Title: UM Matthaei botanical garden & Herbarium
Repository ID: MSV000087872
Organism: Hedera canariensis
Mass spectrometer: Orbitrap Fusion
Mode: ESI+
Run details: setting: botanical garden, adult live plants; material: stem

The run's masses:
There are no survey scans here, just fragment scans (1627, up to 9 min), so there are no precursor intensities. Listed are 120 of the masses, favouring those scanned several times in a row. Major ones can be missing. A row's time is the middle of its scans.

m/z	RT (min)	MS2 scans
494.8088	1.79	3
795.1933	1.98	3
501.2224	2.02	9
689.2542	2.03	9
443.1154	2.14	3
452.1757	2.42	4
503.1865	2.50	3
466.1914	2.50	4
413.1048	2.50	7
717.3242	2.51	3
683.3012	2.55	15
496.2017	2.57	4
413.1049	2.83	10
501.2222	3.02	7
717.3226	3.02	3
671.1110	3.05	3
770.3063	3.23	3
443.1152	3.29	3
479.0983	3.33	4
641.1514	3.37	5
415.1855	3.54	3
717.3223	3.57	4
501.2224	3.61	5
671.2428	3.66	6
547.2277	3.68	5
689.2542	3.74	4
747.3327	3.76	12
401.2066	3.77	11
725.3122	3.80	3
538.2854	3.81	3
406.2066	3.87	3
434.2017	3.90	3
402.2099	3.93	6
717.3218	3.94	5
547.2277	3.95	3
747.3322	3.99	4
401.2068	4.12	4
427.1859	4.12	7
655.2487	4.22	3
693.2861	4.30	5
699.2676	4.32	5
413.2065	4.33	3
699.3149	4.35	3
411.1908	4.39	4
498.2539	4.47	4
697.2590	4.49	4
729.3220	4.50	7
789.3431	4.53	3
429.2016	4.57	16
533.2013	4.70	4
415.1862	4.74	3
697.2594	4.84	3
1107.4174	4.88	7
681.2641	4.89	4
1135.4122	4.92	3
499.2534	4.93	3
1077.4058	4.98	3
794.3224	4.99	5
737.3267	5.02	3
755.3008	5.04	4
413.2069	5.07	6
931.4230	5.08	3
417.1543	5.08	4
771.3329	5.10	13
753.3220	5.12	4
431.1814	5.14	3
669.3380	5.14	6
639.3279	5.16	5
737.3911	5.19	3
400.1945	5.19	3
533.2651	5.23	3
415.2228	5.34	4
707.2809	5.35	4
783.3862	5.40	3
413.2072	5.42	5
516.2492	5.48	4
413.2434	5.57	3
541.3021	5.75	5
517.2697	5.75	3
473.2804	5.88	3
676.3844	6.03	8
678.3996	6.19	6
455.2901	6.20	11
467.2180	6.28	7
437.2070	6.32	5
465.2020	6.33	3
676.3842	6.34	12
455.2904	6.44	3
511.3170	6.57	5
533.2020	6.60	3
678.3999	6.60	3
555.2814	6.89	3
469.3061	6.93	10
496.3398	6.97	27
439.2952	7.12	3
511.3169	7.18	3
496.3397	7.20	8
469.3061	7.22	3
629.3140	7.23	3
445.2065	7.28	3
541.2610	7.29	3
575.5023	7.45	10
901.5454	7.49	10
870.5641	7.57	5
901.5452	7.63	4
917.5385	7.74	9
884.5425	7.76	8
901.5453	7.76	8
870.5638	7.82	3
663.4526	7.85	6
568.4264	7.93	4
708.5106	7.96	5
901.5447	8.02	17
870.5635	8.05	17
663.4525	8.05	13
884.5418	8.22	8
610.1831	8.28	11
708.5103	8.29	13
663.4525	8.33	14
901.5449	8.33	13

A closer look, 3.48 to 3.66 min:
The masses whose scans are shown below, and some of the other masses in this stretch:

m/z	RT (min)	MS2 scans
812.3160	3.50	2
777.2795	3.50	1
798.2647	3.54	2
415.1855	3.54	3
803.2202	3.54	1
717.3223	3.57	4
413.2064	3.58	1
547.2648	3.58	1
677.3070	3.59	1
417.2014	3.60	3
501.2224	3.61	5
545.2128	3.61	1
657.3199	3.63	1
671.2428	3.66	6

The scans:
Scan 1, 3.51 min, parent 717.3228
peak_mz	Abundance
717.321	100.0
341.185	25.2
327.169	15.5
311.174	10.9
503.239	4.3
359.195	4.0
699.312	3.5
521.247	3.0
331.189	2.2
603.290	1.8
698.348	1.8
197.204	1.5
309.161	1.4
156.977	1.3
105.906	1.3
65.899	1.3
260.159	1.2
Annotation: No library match. No confident formula. Precursor loses H2O to 699.312.

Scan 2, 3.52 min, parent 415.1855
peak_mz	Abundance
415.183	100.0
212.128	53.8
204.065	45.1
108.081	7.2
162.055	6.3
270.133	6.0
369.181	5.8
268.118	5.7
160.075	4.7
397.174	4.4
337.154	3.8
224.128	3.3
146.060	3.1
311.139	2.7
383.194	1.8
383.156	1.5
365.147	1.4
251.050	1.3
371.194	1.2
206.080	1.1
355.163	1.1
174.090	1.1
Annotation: Fragment formulas: 212.128 C11H18NO3+, 204.065 C11H10NO3+. Likely formula C22H26N2O6 ([M+H]+, ion C22H27N2O6+).

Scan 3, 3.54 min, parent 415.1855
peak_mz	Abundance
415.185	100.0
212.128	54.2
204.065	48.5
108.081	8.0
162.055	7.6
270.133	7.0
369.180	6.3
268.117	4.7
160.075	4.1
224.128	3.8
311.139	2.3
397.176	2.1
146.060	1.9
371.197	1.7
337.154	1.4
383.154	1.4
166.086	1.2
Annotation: Peaks explained: 212.128 C11H18NO3+, 204.065 C11H10NO3+, 162.055 C9H8NO2+, 108.081 C7H10N+. Likely formula C22H26N2O6 ([M+H]+, ion C22H27N2O6+).

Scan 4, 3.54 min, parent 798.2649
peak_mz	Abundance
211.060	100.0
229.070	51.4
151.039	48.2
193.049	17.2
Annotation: Tentatively Secologanoside 7-methyl ester, C=CC1C(OC2OC(CO)C(O)C(O)C2O)OC=C(C(=O)O)C1CC(=O)O or a related isomer (C16H22O11, [2M+NH4]+). This ion alone may not settle the call.

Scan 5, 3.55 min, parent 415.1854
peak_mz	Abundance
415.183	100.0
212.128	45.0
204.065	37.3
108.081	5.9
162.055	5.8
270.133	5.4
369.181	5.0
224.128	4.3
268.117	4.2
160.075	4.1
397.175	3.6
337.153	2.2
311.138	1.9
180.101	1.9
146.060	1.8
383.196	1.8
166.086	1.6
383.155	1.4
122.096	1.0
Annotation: Fragment formulas: 369.181 C21H25N2O4+, 270.133 C13H20NO5+, 212.128 C11H18NO3+, 204.065 C11H10NO3+, 162.055 C9H8NO2+, 108.081 C7H10N+. Likely formula C22H26N2O6 ([M+H]+, ion C22H27N2O6+).

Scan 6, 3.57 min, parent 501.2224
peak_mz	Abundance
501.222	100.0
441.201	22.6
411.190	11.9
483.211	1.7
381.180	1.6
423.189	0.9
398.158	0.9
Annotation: Fragments: 483.211 C26H31N2O7+, 441.201 C24H29N2O6+, 411.190 C23H27N2O5+, 381.180 C22H25N2O4+. Likely formula C26H32N2O8 ([M+H]+, ion C26H33N2O8+).

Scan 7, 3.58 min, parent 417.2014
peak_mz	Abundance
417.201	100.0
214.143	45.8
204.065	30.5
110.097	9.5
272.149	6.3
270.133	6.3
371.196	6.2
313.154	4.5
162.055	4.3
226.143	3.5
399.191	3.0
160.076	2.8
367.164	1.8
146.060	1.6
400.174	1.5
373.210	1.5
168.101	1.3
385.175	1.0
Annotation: Fragment formulas: 214.143 C11H20NO3+, 204.065 C11H10NO3+. Likely formula C22H28N2O6 ([M+H]+, ion C22H29N2O6+). Likely class: Corynanthean-type alkaloids.
Ranked candidates for C22H28N2O6 [M+H]+:
CCC1CN2C(C(=O)O)Cc3c([nH]c4ccc(O)cc34)C2CC1C(CO)C(=O)OC, p=44%
something else, p=56%

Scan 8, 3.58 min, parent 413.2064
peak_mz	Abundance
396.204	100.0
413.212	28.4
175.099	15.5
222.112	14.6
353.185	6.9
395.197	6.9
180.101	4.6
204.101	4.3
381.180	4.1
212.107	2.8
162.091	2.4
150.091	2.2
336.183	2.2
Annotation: Assigned ions: 395.197 C23H27N2O4+, 353.185 C21H25N2O3+, 222.112 C12H16NO3+, 180.101 C10H14NO2+. Likely formula C23H28N2O5 ([M+H]+, ion C23H29N2O5+).

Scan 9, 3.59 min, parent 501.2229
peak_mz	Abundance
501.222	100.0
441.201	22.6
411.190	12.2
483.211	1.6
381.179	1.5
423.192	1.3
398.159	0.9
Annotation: Fragment formulas: 441.201 C24H29N2O6+, 411.190 C23H27N2O5+. Likely formula C26H32N2O8 ([M+H]+, ion C26H33N2O8+).

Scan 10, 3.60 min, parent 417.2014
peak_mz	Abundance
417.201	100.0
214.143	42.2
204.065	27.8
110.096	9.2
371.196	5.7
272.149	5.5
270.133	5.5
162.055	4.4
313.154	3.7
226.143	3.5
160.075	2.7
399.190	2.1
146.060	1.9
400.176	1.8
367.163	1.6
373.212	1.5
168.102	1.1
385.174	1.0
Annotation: Peaks explained: 214.143 C11H20NO3+, 204.065 C11H10NO3+. Likely formula C22H28N2O6 ([M+H]+, ion C22H29N2O6+).
Ranked candidates for C22H28N2O6 [M+H]+:
CCC1CN2C(C(=O)O)Cc3c([nH]c4ccc(O)cc34)C2CC1C(CO)C(=O)OC, p=44%
something else, p=56%

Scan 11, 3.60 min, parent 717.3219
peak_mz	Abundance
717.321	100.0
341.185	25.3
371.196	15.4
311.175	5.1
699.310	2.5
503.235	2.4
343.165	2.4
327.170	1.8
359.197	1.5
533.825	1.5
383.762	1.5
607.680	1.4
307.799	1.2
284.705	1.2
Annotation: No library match. Candidate ion formulas, none certain: C36H49N2O13+ 0.60. Top candidate: [M+H]+ of C36H48N2O13.

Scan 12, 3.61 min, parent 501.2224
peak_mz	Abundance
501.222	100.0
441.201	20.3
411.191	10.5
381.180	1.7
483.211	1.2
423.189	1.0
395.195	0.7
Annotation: Fragments: 483.211 C26H31N2O7+, 441.201 C24H29N2O6+, 411.191 C23H27N2O5+, 381.180 C22H25N2O4+. Likely formula C26H32N2O8 ([M+H]+, ion C26H33N2O8+).

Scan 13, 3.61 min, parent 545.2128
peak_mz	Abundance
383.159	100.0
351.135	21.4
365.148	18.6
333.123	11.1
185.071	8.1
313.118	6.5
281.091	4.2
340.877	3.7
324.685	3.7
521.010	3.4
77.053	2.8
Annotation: Fragment formulas: 383.159 C21H23N2O5+, 333.123 C20H17N2O3+, 313.118 C17H17N2O4+, 281.091 C16H13N2O3+, 185.071 C11H9N2O+. Likely formula C27H32N2O10 ([M+H]+, ion C27H33N2O10+). Likely class: Prenol lipids.

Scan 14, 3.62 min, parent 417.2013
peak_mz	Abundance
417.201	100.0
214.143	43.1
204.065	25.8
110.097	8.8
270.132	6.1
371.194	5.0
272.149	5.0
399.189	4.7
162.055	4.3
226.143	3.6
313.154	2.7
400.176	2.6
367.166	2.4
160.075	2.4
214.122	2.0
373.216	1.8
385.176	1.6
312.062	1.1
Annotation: Assigned ions: 272.149 C13H22NO5+, 226.143 C12H20NO3+, 214.143 C11H20NO3+, 204.065 C11H10NO3+, 162.055 C9H8NO2+, 110.097 C7H12N+. Likely formula C22H28N2O6 ([M+H]+, ion C22H29N2O6+).
Ranked candidates for C22H28N2O6 [M+H]+:
CCC1CN2C(C(=O)O)Cc3c([nH]c4ccc(O)cc34)C2CC1C(CO)C(=O)OC, p=44%
something else, p=56%

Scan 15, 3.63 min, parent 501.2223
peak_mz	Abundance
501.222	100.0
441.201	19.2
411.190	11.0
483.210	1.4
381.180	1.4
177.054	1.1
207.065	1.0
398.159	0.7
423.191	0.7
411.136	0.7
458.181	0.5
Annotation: Fragments: 441.201 C24H29N2O6+, 411.190 C23H27N2O5+, 381.180 C22H25N2O4+, 207.065 C11H11O4+, 177.054 C10H9O3+. Likely formula C26H32N2O8 ([M+H]+, ion C26H33N2O8+).

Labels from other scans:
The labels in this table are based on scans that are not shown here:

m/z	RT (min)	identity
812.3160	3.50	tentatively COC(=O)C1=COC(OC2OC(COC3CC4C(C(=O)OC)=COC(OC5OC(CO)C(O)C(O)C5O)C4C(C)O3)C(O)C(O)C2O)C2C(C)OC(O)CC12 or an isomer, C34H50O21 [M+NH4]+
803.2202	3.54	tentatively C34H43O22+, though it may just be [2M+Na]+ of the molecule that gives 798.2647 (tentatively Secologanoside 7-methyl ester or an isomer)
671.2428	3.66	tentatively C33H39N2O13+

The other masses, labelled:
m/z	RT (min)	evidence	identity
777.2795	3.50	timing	probably [M+H-H2O]+ of the molecule that gives 812.3160 (C34H50O21)
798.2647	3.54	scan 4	tentatively Secologanoside 7-methyl ester or an isomer, C16H22O11 [2M+NH4]+
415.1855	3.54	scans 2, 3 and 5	probably C22H26N2O6 [M+H]+
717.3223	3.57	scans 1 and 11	unlabelled
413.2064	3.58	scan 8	probably C23H28N2O5 [M+H]+
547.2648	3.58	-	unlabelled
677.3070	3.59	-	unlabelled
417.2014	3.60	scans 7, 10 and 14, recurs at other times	probably C22H28N2O6 [M+H]+ (perhaps background, or a peak's tail)
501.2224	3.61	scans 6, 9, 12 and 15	probably C26H32N2O8 [M+H]+
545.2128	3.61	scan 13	probably C27H32N2O10 [M+H]+
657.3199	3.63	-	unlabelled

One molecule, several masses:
- At 3.50 min, 2 masses probably come from one molecule, tentatively COC(=O)C1=COC(OC2OC(COC3CC4C(C(=O)OC)=COC(OC5OC(CO)C(O)C(O)C5O)C4C(C)O3)C(O)C(O)C2O)C2C(C)OC(O)CC12 or an isomer (C34H50O21): 812.3160 [M+NH4]+ and 777.2795 [M+H-H2O]+.